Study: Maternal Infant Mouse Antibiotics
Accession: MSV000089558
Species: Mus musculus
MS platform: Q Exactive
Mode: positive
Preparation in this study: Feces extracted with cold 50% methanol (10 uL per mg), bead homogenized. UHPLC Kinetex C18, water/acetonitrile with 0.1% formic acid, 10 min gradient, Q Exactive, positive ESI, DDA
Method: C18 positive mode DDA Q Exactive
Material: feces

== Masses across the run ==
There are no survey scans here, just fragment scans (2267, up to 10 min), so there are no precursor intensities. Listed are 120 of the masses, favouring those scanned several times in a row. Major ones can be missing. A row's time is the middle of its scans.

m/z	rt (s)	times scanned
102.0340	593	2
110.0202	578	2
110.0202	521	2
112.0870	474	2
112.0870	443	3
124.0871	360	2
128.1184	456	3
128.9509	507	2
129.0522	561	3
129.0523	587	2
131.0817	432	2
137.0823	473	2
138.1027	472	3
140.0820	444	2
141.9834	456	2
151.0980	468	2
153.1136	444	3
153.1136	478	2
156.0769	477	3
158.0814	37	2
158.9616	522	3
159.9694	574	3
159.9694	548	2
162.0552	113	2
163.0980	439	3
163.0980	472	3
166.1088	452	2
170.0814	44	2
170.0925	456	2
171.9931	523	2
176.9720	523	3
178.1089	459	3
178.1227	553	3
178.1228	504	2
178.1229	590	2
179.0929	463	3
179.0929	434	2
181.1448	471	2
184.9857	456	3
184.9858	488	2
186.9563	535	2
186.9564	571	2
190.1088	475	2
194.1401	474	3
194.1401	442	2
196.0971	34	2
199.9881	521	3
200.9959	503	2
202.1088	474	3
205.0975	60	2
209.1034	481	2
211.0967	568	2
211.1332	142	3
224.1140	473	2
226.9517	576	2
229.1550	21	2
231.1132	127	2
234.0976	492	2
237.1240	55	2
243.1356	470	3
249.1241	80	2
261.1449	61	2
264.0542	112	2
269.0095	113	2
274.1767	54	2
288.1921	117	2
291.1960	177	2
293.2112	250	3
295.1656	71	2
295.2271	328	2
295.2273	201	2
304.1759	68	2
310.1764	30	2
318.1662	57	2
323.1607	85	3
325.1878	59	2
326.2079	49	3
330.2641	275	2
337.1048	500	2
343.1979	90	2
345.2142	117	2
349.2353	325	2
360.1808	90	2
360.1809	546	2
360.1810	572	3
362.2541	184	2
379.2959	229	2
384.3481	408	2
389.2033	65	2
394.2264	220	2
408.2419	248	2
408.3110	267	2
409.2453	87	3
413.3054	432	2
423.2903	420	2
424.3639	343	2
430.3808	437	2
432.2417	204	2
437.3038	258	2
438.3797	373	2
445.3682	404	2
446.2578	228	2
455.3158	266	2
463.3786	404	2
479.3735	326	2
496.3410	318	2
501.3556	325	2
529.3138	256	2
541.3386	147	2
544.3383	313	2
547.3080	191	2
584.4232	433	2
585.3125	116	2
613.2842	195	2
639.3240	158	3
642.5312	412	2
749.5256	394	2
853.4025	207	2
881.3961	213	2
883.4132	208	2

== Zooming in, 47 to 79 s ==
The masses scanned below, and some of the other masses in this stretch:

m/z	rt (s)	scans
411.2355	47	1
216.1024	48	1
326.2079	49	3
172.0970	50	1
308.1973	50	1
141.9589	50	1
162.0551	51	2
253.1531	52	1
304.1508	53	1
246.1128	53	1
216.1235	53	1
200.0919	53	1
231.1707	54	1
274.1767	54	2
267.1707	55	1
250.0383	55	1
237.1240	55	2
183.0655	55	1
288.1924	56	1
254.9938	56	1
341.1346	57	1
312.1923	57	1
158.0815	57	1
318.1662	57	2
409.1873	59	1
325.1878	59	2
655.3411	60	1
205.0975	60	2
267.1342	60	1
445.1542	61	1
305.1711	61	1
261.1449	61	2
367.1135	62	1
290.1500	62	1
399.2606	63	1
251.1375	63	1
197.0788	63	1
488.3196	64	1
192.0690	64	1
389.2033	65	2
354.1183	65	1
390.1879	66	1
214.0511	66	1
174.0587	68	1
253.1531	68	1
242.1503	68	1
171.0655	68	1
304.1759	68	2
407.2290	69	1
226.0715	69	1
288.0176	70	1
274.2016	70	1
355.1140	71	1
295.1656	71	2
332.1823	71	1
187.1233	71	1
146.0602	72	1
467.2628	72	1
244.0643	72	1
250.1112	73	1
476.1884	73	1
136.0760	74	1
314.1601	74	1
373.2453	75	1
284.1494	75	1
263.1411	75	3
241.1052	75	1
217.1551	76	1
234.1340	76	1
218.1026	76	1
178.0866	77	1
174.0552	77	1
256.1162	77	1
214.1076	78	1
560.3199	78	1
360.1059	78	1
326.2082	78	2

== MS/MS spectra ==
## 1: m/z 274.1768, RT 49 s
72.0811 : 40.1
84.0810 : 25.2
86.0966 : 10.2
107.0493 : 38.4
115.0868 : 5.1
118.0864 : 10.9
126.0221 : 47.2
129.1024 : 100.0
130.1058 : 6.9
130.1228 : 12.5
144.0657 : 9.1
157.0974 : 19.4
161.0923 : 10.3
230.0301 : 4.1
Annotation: Ion C12H24N3O4+, likely [M+H]+ of C12H23N3O4; structure open. This scan alone may not settle the call.
Assigned peaks: 161.0923: C6H13N2O3+; 157.0974: C7H13N2O2+; 144.0657: C6H10NO3+; 130.1228: C7H16NO+; 129.1024: C6H13N2O+; 118.0864: C5H12NO2+; 115.0868: C5H11N2O+; 107.0493: C7H7O+; 86.0966: C5H12N+; 84.0810: C5H10N+; 72.0811: C4H10N+

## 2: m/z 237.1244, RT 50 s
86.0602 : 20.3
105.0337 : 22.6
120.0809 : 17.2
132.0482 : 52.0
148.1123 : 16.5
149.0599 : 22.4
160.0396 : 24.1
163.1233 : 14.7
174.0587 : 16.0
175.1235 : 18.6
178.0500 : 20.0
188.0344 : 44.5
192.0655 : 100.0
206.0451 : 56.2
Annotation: Best ion formula, uncertain: C12H17N2O3+.
Assigned peaks: 192.0655: C10H10NO3+ loss of C2H7N; 178.0500: C9H8NO3+ loss of C3H9N; 175.1235: C11H15N2+ loss of CH2O3; 163.1233: C10H15N2+ loss of C2H2O3; 160.0396: C9H6NO2+; 149.0599: C9H9O2+ loss of C3H8N2O; 148.1123: C10H14N+ loss of C2H3NO3; 120.0809: C8H10N+; 105.0337: C7H5O+; 86.0602: C4H8NO+

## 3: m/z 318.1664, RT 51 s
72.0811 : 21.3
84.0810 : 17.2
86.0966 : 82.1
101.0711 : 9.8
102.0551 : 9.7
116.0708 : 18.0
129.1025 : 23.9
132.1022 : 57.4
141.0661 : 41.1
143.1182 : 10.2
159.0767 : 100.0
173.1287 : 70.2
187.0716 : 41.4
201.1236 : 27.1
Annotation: Ion C13H24N3O6+, likely [M+H]+ of C13H23N3O6; structure open.
Assigned peaks: 201.1236: C9H17N2O3+; 187.0716: C7H11N2O4+; 173.1287: C8H17N2O2+; 159.0767: C6H11N2O3+; 143.1182: C7H15N2O+; 141.0661: C6H9N2O2+; 132.1022: C6H14NO2+; 129.1025: C6H13N2O+; 116.0708: C5H10NO2+; 102.0551: C4H8NO2+; 101.0711: C4H9N2O+; 86.0966: C5H12N+; 84.0810: C5H10N+; 72.0811: C4H10N+

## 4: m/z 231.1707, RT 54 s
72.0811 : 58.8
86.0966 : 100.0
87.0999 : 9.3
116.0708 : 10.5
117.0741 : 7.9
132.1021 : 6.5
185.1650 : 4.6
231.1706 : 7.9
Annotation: [M+H]+ of C11H22N2O3; a weak lead is ValylIsoleucine, CCC(C)C(NC(=O)C(N)C(C)C)C(=O)O or something close to it. Class: Carboxylic acids and derivatives.
Assigned peaks: 231.1706: precursor; 185.1650: C10H21N2O+ loss of CH2O2; 132.1021: C6H14NO2+ loss of C5H9NO; 116.0708: C5H10NO2+; 86.0966: C5H12N+; 72.0811: C4H10N+

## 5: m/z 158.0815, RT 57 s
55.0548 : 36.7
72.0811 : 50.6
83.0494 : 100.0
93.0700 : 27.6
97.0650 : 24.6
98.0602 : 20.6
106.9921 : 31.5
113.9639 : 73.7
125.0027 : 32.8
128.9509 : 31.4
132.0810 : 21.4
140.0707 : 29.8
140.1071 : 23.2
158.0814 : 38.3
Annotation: Ion C7H12NO3+, likely [M+H]+ of C7H11NO3; structure open.

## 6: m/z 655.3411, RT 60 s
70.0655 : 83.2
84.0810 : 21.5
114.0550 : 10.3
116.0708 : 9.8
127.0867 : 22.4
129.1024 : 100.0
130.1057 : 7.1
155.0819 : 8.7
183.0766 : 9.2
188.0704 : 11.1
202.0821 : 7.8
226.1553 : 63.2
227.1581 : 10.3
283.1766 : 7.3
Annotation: Ion C28H47N8O10+, likely [M+H]+ of C28H46N8O10; structure open. Class: Polypeptides.
Possible structures for C28H46N8O10 [M+H]+ (probability): CC(=O)NC(C)C(=O)NC(CO)C(=O)NCC(=O)NCC(=O)N1CCCC1C(=O)NC(CCCCN)C(=O)N1CCCC1C(=O)O (in silico) 0.20; other 0.80
Assigned peaks: 283.1766: C13H23N4O3+; 226.1553: C11H20N3O2+; 202.0821: C7H12N3O4+; 188.0704: C11H10NO2+; 183.0766: C8H11N2O3+; 155.0819: C7H11N2O2+; 129.1024: C6H13N2O+; 127.0867: C6H11N2O+; 116.0708: C5H10NO2+; 114.0550: C5H8NO2+; 84.0810: C5H10N+; 70.0655: C4H8N+

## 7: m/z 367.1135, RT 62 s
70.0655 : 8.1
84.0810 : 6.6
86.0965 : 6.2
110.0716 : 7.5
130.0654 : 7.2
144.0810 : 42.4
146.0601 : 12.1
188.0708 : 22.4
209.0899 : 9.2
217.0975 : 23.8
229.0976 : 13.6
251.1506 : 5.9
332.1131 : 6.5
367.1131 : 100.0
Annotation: By mass alone: 144.0810 C10H10N+, 130.0654 C9H8N+, 110.0716 C5H8N3+, 86.0965 C5H12N+, 84.0810 C5H10N+, 70.0655 C4H8N+. Often a marker: 130.0654 (indole methylene), 110.0716 (histidine immonium), 84.0810 (lysine or pipecolate immonium); isomers are possible. Formula candidates: C16H19N2O8+, score 0.18. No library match.

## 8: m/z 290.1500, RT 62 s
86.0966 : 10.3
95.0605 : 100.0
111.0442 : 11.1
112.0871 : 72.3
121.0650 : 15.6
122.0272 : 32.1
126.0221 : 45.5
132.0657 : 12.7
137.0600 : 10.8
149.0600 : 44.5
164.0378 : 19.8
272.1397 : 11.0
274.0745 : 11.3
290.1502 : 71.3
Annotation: Best ion formula, uncertain: C15H20N3O3+.
Possible structures for C15H19N3O3 [M+H]+ (probability): COc1cc(CCC(=O)NCCc2c[nH]cn2)ccc1O (in silico) 0.13; other 0.87
Assigned peaks: 290.1502: precursor; 272.1397: C15H18N3O2+ loss of H2O; 149.0600: C9H9O2+; 137.0600: C8H9O2+; 132.0657: C5H10NO3+; 121.0650: C8H9O+; 112.0871: C5H10N3+; 111.0442: C6H7O2+; 95.0605: C5H7N2+; 86.0966: C5H12N+

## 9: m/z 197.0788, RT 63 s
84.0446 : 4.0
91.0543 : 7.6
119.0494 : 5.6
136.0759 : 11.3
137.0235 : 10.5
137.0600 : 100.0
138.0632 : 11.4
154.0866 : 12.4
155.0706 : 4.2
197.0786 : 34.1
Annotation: Best ion formula, uncertain: C8H14NaO4+. The call may need more than this one scan.
Assigned peaks: 197.0786: precursor; 155.0706: C8H11O3+; 137.0600: C8H9O2+; 119.0494: C8H7O+; 91.0543: C7H7+

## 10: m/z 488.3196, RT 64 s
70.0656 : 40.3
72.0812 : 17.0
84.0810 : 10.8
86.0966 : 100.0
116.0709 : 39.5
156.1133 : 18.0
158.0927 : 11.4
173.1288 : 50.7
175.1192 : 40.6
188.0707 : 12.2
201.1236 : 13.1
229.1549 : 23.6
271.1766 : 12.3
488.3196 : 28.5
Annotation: By mass alone: 173.1288 C8H17N2O2+, 158.0927 C6H12N3O2+, 156.1133 C7H14N3O+, 116.0709 C5H10NO2+, 86.0966 C5H12N+, 84.0810 C5H10N+, 72.0812 C4H10N+, 70.0656 C4H8N+. Often a marker: 86.0966 (leucine or isoleucine immonium), 70.0656 (proline immonium); isomers are possible. No formula scored well. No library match.

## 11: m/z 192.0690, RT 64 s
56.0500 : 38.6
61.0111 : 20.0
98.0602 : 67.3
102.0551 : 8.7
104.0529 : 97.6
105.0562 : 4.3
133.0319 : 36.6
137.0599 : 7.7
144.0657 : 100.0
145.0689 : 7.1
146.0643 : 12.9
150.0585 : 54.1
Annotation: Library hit: N-acetyl-dl-methionine; C7H13NO3S; [M+H]+; CSCCC(NC(C)=O)C(=O)O. Ambiguous: CCCC(=O)NC(CS)C(=O)O fits too. (Organic acids and derivatives / Carboxylic acids and derivatives).
Assigned peaks: 150.0585: C5H12NO2S+ loss of C2H2O; 146.0643: C6H12NOS+ loss of CH2O2; 144.0657: C6H10NO3+ loss of CH4S; 133.0319: C5H9O2S+ loss of C2H5NO; 104.0529: C4H10NS+ loss of C3H4O3; 102.0551: C4H8NO2+ loss of C3H6OS; 98.0602: C5H8NO+ loss of C2H6O2S; 61.0111: C2H5S+; 56.0500: C3H6N+

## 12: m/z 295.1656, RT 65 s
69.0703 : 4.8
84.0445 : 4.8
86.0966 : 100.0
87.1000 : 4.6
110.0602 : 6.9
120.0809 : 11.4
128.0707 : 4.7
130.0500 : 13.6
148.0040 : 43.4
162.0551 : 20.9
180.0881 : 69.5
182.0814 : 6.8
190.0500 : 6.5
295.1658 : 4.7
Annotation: [M+H]+ of C15H22N2O4; probably H-Leu-Tyr-OH, CC(C)CC(N)C(=O)NC(Cc1ccc(O)cc1)C(=O)O or a near isomer. Class: Carboxylic acids and derivatives.
Assigned peaks: 295.1658: precursor; 182.0814: C9H12NO3+; 162.0551: C9H8NO2+; 130.0500: C5H8NO3+; 128.0707: C6H10NO2+; 120.0809: C8H10N+; 110.0602: C6H8NO+; 86.0966: C5H12N+; 84.0445: C4H6NO+; 69.0703: C5H9+

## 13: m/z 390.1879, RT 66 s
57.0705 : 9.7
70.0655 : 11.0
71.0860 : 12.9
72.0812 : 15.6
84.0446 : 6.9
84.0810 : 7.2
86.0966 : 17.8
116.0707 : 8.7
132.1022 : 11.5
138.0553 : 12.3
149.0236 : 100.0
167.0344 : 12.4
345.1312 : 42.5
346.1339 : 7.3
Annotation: Precursor loses C2H7N to 345.1312. By mass alone: 138.0553 C7H8NO2+, 132.1022 C6H14NO2+, 116.0707 C5H10NO2+, 86.0966 C5H12N+, 84.0810 C5H10N+, 84.0446 C4H6NO+, 72.0812 C4H10N+, 71.0860 C5H11+, 70.0655 C4H8N+. Often a marker: 86.0966 (leucine or isoleucine immonium); isomers are possible. No formula scored well. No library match.

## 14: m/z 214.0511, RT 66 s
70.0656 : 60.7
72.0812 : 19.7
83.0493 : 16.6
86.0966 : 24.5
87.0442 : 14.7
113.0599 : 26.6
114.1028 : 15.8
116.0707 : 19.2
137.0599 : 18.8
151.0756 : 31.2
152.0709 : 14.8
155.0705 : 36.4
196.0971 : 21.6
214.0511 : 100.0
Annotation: Appears at about the same time as scan 11, and the two masses fit one molecule, C7H13NO3S, as [M+H]+ there and [M+Na]+ here. Likely N-acetyl-dl-methionine, CSCCC(NC(C)=O)C(=O)O (C7H13NO3S, [M+Na]+). Class: Carboxylic acids and derivatives. This ion alone may not settle the call.
Assigned peaks: 214.0511: precursor; 116.0707: C5H10NO2+ loss of C2H3NaOS; 113.0599: C6H9O2+; 87.0442: C4H7O2+; 86.0966: C5H12N+; 83.0493: C5H7O+; 72.0812: C4H10N+; 70.0656: C4H8N+

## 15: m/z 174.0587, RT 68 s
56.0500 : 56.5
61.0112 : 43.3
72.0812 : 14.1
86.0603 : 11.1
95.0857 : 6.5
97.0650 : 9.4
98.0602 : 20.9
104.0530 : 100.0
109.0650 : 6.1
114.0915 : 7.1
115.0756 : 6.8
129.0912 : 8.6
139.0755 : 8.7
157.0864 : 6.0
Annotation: Elutes with scan 11, and the two masses fit one molecule, C7H13NO3S, as [M+H]+ there and [M+H-H2O]+ here. [M+H-H2O]+ of C7H13NO3S; best candidate, uncertain: N-acetyl-dl-methionine, CSCCC(NC(C)=O)C(=O)O. Class: Carboxylic acids and derivatives.
Possible structures for C7H13NO3S [M+H-H2O]+ (probability): N-acetyl-dl-methionine, CSCCC(NC(C)=O)C(=O)O 0.55; other 0.45
Assigned peaks: 115.0756: C6H11O2+ loss of CHNS; 114.0915: C6H12NO+ loss of COS; 109.0650: C7H9O+ loss of H3NOS; 104.0530: C4H10NS+ loss of C3H2O2; 98.0602: C5H8NO+ loss of C2H4OS; 97.0650: C6H9O+ loss of CH3NOS; 95.0857: C7H11+ loss of HNO2S; 86.0603: C4H8NO+ loss of C3H4OS; 72.0812: C4H10N+; 61.0112: C2H5S+; 56.0500: C3H6N+

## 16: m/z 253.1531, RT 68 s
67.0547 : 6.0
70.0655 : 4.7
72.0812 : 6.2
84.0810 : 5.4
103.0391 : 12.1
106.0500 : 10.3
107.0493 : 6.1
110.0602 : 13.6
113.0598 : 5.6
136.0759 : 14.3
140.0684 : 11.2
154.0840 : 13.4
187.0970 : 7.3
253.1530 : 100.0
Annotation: By mass alone: 136.0759 C8H10NO+, 113.0598 C6H9O2+, 110.0602 C6H8NO+, 107.0493 C7H7O+, 106.0500 C3H8NO3+, 103.0391 C4H7O3+, 84.0810 C5H10N+, 72.0812 C4H10N+, 70.0655 C4H8N+, 67.0547 C5H7+. Often a marker: 136.0759 (tyrosine immonium), 84.0810 (lysine or pipecolate immonium), 70.0655 (proline immonium); isomers are possible. No formula scored well. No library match.

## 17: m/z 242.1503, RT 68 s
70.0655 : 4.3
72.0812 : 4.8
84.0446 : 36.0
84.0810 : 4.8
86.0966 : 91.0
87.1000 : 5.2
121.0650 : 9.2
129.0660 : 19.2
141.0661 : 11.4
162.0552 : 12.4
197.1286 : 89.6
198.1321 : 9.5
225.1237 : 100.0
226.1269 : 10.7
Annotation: [M+H]+ of C11H19N3O3; a weak lead is CC(C)CC1NC(=O)C(CCC(N)=O)NC1=O or something close to it. Class: Carboxylic acids and derivatives.
Assigned peaks: 225.1237: C11H17N2O3+ loss of NH3; 197.1286: C10H17N2O2+ loss of CH3NO; 141.0661: C6H9N2O2+; 129.0660: C5H9N2O2+; 121.0650: C8H9O+; 86.0966: C5H12N+; 84.0810: C5H10N+; 84.0446: C4H6NO+; 72.0812: C4H10N+; 70.0655: C4H8N+

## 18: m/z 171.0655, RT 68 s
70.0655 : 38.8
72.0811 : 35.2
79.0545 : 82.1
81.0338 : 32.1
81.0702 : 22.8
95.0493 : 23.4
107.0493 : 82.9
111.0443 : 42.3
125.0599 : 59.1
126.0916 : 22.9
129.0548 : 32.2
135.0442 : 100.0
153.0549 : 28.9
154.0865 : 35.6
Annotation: Precursor loses 2 H2O to 135.0442, CH2O2 to 125.0599, C2H4O2 to 111.0443, CH2O2 + H2O to 107.0493. By mass alone: 153.0549 C8H9O3+, 129.0548 C6H9O3+, 125.0599 C7H9O2+, 111.0443 C6H7O2+, 107.0493 C7H7O+, 95.0493 C6H7O+, 81.0702 C6H9+, 81.0338 C5H5O+, 79.0545 C6H7+. No formula scored well. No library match.

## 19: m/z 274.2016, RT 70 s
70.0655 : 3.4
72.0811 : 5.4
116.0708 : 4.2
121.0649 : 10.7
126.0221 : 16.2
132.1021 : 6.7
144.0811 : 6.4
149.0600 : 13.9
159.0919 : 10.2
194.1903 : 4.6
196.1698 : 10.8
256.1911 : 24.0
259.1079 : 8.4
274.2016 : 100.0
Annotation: Ion C14H28NO4+, likely [M+H]+ of C14H27NO4; structure open.
Possible structures for C14H27NO4 [M+H]+ (probability): CC1NC(CCCCCC(O)CC(=O)O)CCC1O (in silico) 0.12; CCCC(O)CC1CCCC(CC(O)CC(=O)O)N1 (in silico) 0.03; other 0.85
Assigned peaks: 274.2016: precursor; 256.1911: C14H26NO3+ loss of H2O; 196.1698: C12H22NO+ loss of C2H6O3; 194.1903: C13H24N+ loss of CH4O4; 149.0600: C9H9O2+; 144.0811: C10H10N+; 132.1021: C6H14NO2+; 121.0649: C8H9O+; 116.0708: C5H10NO2+; 72.0811: C4H10N+; 70.0655: C4H8N+

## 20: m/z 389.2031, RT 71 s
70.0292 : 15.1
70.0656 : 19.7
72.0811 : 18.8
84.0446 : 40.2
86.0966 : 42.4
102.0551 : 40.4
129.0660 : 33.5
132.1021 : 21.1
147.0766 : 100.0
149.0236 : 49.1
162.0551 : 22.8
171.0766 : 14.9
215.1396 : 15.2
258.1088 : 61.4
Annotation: [M+H]+ of C16H28N4O7; a weak lead is Leu-Glu-Gln, CC(C)CC(N)C(=O)NC(CCC(=O)O)C(=O)NC(CCC(N)=O)C(=O)O or something close to it.
Assigned peaks: 258.1088: C10H16N3O5+; 215.1396: C10H19N2O3+; 171.0766: C7H11N2O3+; 162.0551: C9H8NO2+; 149.0236: C8H5O3+; 147.0766: C5H11N2O3+; 132.1021: C6H14NO2+; 129.0660: C5H9N2O2+; 102.0551: C4H8NO2+; 86.0966: C5H12N+; 84.0446: C4H6NO+; 72.0811: C4H10N+; 70.0656: C4H8N+; 70.0292: C3H4NO+

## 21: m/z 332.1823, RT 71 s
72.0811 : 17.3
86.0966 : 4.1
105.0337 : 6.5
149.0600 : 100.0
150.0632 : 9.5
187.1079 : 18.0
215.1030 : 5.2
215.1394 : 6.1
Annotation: Best ion formula, uncertain: C14H26N3O6+. The call may need more than this one scan.
Assigned peaks: 215.1394: C10H19N2O3+; 215.1030: C9H15N2O4+; 187.1079: C8H15N2O3+; 149.0600: C9H9O2+; 105.0337: C7H5O+; 86.0966: C5H12N+; 72.0811: C4H10N+

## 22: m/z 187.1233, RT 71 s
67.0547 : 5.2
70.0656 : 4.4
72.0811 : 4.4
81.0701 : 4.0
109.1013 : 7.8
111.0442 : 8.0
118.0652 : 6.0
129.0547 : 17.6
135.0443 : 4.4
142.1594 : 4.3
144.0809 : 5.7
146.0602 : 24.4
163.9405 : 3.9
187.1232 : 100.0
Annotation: Best ion formula, uncertain: C12H15N2+. The call may need more than this one scan.

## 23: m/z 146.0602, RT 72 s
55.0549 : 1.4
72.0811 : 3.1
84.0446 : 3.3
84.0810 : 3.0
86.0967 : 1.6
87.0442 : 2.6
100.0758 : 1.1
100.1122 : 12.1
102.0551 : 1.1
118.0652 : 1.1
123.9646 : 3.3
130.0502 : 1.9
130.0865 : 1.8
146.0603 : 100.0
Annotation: The ion is C9H8NO+. This scan alone may not settle the call.

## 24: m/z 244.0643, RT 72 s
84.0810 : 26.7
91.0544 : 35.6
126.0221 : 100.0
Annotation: [M+H]+ of C10H13NO4S; best candidate, uncertain: phenylacetyltaurine, O=C(Cc1ccccc1)NCCS(=O)(=O)O.
Possible structures for C10H13NO4S [M+H]+ (probability): phenylacetyltaurine, O=C(Cc1ccccc1)NCCS(=O)(=O)O 0.66; other 0.34
Assigned peaks: 126.0221: C2H8NO3S+; 91.0544: C7H7+; 84.0810: C5H10N+

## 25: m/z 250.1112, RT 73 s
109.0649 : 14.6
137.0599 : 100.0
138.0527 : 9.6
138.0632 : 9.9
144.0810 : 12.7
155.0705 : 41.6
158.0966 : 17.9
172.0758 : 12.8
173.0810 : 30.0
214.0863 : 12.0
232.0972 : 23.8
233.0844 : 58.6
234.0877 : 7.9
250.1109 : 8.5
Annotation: Best ion formula, uncertain: C10H20NO4S+.
Assigned peaks: 250.1109: precursor; 233.0844: C10H17O4S+ loss of NH3; 173.0810: C8H13O4+ loss of C2H7NS; 155.0705: C8H11O3+; 137.0599: C8H9O2+; 109.0649: C7H9O+

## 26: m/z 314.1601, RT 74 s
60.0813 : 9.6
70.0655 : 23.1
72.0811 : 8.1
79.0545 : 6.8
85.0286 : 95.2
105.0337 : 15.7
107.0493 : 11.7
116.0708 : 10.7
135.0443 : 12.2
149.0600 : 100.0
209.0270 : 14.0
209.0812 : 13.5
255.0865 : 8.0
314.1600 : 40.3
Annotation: A weak lead: CAR 8:3;O2, C15H23NO6, [M+H]+.
Assigned peaks: 314.1600: precursor; 255.0865: C12H15O6+ loss of C3H9N; 209.0812: C11H13O4+; 149.0600: C9H9O2+; 135.0443: C8H7O2+; 116.0708: C5H10NO2+; 107.0493: C7H7O+; 105.0337: C7H5O+; 85.0286: C4H5O2+; 79.0545: C6H7+; 72.0811: C4H10N+; 70.0655: C4H8N+; 60.0813: C3H10N+

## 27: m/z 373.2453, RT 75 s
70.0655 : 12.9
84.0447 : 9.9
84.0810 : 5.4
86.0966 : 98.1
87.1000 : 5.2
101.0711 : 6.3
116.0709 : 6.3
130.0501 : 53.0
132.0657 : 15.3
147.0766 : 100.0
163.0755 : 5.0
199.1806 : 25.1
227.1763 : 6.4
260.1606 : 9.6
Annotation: [M+H]+ of C17H32N4O5; a weak lead is Ile-Ile-Gln, CCC(C)C(N)C(=O)NC(C(=O)NC(CCC(N)=O)C(=O)O)C(C)CC or something close to it.
Possible structures for C17H32N4O5 [M+H]+ (probability): Ile-Ile-Gln, CCC(C)C(N)C(=O)NC(C(=O)NC(CCC(N)=O)C(=O)O)C(C)CC 0.12; Ile-Leu-Gln, CCC(C)C(N)C(=O)NC(CC(C)C)C(=O)NC(CCC(N)=O)C(=O)O 0.04; Leu-Leu-Gln, CC(C)CC(N)C(=O)NC(CC(C)C)C(=O)NC(CCC(N)=O)C(=O)O 0.03; other 0.81
Assigned peaks: 260.1606: C11H22N3O4+; 227.1763: C12H23N2O2+; 199.1806: C11H23N2O+; 163.0755: C10H11O2+; 147.0766: C5H11N2O3+; 132.0657: C5H10NO3+; 130.0501: C5H8NO3+; 116.0709: C5H10NO2+; 101.0711: C4H9N2O+; 86.0966: C5H12N+; 84.0810: C5H10N+; 84.0447: C4H6NO+; 70.0655: C4H8N+

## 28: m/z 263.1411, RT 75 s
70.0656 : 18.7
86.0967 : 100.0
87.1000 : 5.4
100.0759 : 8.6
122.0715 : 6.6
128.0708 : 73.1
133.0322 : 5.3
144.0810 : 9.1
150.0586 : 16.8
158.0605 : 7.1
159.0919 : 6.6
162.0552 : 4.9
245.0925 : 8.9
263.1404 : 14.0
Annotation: By mass alone: 159.0919 C10H11N2+, 144.0810 C10H10N+, 128.0708 C6H10NO2+, 100.0759 C5H10NO+, 86.0967 C5H12N+, 70.0656 C4H8N+. Often a marker: 86.0967 (leucine or isoleucine immonium), 70.0656 (proline immonium); isomers are possible. No formula scored well. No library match.

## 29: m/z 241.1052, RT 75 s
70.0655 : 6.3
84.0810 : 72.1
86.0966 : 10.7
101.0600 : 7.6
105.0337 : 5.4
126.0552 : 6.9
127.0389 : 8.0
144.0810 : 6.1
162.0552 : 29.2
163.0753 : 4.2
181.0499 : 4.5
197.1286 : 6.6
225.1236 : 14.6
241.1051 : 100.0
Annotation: By mass alone: 144.0810 C10H10N+, 127.0389 C6H7O3+, 101.0600 C5H9O2+, 86.0966 C5H12N+, 84.0810 C5H10N+, 70.0655 C4H8N+. Often a marker: 84.0810 (lysine or pipecolate immonium); isomers are possible. No formula scored well. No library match.

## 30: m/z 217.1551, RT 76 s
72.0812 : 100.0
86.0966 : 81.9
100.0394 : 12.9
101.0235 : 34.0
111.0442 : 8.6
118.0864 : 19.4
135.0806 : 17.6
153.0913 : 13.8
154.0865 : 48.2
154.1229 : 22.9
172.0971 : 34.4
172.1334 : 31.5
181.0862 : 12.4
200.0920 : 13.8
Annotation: Ion C10H21N2O3+, likely [M+H]+ of C10H20N2O3; structure open.
Assigned peaks: 172.1334: C9H18NO2+ loss of CH3NO; 172.0971: C8H14NO3+ loss of C2H7N; 154.1229: C9H16NO+ loss of CH5NO2; 154.0865: C8H12NO2+; 153.0913: C9H13O2+; 135.0806: C9H11O+; 118.0864: C5H12NO2+ loss of C5H9NO; 111.0442: C6H7O2+; 101.0235: C4H5O3+; 100.0394: C4H6NO2+; 86.0966: C5H12N+; 72.0812: C4H10N+

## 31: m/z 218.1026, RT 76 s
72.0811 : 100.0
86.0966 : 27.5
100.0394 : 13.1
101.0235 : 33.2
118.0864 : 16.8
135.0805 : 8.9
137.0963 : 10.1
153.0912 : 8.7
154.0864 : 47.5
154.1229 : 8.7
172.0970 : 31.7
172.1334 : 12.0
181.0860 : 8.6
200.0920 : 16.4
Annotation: [M+H]+ of C9H15NO5; best candidate, uncertain: 2-(3-carboxypropanoylamino)-3-methylbutanoic acid, CC(C)C(NC(=O)CCC(=O)O)C(=O)O. Class: Carboxylic acids and derivatives.
Possible structures for C9H15NO5 [M+H]+ (probability): 2-(3-carboxypropanoylamino)-3-methylbutanoic acid, CC(C)C(NC(=O)CCC(=O)O)C(=O)O 0.69; other 0.31
Assigned peaks: 200.0920: C9H14NO4+ loss of H2O; 172.0970: C8H14NO3+ loss of CH2O2; 154.0864: C8H12NO2+ loss of CH2O2 + H2O; 118.0864: C5H12NO2+; 101.0235: C4H5O3+; 100.0394: C4H6NO2+; 86.0966: C5H12N+; 72.0811: C4H10N+

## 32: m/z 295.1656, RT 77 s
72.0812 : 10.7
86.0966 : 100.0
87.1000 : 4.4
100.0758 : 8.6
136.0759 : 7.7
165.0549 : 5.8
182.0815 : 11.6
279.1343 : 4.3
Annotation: [M+H]+ of C15H22N2O4; probably H-Leu-Tyr-OH, CC(C)CC(N)C(=O)NC(Cc1ccc(O)cc1)C(=O)O or a near isomer. Class: Carboxylic acids and derivatives.
Possible structures for C15H22N2O4 [M+H]+ (probability): H-Leu-Tyr-OH, CC(C)CC(N)C(=O)NC(Cc1ccc(O)cc1)C(=O)O 0.18; Ile-Tyr, CCC(C)C(N)C(=O)NC(Cc1ccc(O)cc1)C(=O)O 0.08; other 0.74
Assigned peaks: 279.1343: C14H19N2O4+ loss of CH4; 182.0815: C9H12NO3+; 165.0549: C9H9O3+; 136.0759: C8H10NO+; 100.0758: C5H10NO+; 86.0966: C5H12N+; 72.0812: C4H10N+

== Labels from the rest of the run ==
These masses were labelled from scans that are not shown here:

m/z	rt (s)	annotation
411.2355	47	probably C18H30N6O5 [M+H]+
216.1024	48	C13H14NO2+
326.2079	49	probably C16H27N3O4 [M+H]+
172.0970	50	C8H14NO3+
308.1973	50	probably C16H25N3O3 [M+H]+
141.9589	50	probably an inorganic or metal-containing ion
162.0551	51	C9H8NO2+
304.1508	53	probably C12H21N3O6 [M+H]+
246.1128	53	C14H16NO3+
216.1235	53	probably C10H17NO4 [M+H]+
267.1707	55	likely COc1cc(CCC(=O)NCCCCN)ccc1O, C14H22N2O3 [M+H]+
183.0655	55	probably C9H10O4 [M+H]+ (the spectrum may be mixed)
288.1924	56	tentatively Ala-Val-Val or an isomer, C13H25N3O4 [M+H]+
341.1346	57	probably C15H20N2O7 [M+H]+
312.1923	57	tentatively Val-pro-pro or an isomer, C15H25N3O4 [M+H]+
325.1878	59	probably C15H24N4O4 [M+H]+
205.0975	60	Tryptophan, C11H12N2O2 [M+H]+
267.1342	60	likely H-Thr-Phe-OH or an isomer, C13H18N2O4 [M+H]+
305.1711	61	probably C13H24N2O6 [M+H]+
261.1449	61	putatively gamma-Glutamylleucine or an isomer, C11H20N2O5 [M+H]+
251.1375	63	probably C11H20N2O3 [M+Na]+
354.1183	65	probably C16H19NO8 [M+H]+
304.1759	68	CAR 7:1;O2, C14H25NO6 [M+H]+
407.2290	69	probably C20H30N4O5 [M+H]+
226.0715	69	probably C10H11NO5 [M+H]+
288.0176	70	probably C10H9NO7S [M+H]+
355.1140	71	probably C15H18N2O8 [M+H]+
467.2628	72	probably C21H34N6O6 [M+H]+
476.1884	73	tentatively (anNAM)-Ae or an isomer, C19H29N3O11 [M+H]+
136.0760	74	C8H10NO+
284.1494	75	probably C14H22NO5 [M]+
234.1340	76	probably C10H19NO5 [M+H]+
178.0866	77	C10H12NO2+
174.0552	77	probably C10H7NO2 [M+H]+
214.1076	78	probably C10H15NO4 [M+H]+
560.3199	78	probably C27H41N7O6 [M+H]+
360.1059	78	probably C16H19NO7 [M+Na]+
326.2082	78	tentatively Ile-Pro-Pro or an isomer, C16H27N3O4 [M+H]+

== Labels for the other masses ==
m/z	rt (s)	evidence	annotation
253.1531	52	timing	probably [M+Na]+ of the molecule that gives 231.1707 (tentatively ValylIsoleucine or an isomer)
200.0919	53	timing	probably [M+NH4]+ of the molecule that gives 183.0655 (C9H10O4)
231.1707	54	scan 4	tentatively ValylIsoleucine or an isomer, C11H22N2O3 [M+H]+
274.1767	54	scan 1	probably C12H23N3O4 [M+H]+
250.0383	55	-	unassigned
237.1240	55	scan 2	tentatively C12H17N2O3+
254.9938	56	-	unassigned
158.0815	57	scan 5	probably C7H11NO3 [M+H]+
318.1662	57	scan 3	probably C13H23N3O6 [M+H]+
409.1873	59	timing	probably [2M+H]+ of the molecule that gives 205.0975 (Tryptophan)
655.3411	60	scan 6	probably C28H46N8O10 [M+H]+
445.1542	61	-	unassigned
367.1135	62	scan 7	unassigned
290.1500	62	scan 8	tentatively C15H20N3O3+
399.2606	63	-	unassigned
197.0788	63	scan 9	tentatively C8H14NaO4+
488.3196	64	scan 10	unassigned
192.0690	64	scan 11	putatively N-acetyl-dl-methionine or an isomer, C7H13NO3S [M+H]+
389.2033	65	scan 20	tentatively Leu-Glu-Gln or an isomer, C16H28N4O7 [M+H]+
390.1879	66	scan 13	unassigned
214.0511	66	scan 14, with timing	probably [M+Na]+ of the molecule that gives 192.0690 (putatively N-acetyl-dl-methionine or an isomer)
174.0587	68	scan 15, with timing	probably [M+H-H2O]+ of the molecule that gives 192.0690 (putatively N-acetyl-dl-methionine or an isomer)
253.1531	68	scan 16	unassigned
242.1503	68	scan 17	tentatively CC(C)CC1NC(=O)C(CCC(N)=O)NC1=O or an isomer, C11H19N3O3 [M+H]+
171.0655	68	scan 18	unassigned
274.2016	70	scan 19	probably C14H27NO4 [M+H]+
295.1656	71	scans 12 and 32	likely H-Leu-Tyr-OH or an isomer, C15H22N2O4 [M+H]+
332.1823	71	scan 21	tentatively C14H26N3O6+
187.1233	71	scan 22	tentatively C12H15N2+
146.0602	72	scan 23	probably C9H8NO+
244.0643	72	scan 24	tentatively phenylacetyltaurine, C10H13NO4S [M+H]+
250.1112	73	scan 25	tentatively C10H20NO4S+
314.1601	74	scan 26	tentatively CAR 8:3;O2, C15H23NO6 [M+H]+
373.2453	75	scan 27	tentatively Ile-Ile-Gln or an isomer, C17H32N4O5 [M+H]+
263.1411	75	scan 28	unassigned
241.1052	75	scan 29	unassigned
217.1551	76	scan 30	probably C10H20N2O3 [M+H]+
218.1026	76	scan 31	tentatively 2-(3-carboxypropanoylamino)-3-methylbutanoic acid, C9H15NO5 [M+H]+
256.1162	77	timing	probably [M+Na]+ of the molecule that gives 234.1340 (C10H19NO5)

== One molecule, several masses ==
- At 54 s, 2 masses probably come from one molecule, tentatively ValylIsoleucine or an isomer (C11H22N2O3): 231.1707 [M+H]+ and 253.1531 [M+Na]+.
- At 55 s, 2 masses probably come from one molecule, C9H10O4: 183.0655 [M+H]+ and 200.0919 [M+NH4]+.
- At 60 s, 2 masses probably come from one molecule, Tryptophan (C11H12N2O2): 205.0975 [M+H]+ and 409.1873 [2M+H]+.
- At 64 s, 3 masses probably come from one molecule, putatively N-acetyl-dl-methionine or an isomer (C7H13NO3S): 192.0690 [M+H]+, 214.0511 [M+Na]+ and 174.0587 [M+H-H2O]+.
- At 76 s, 2 masses probably come from one molecule, C10H19NO5: 234.1340 [M+H]+ and 256.1162 [M+Na]+.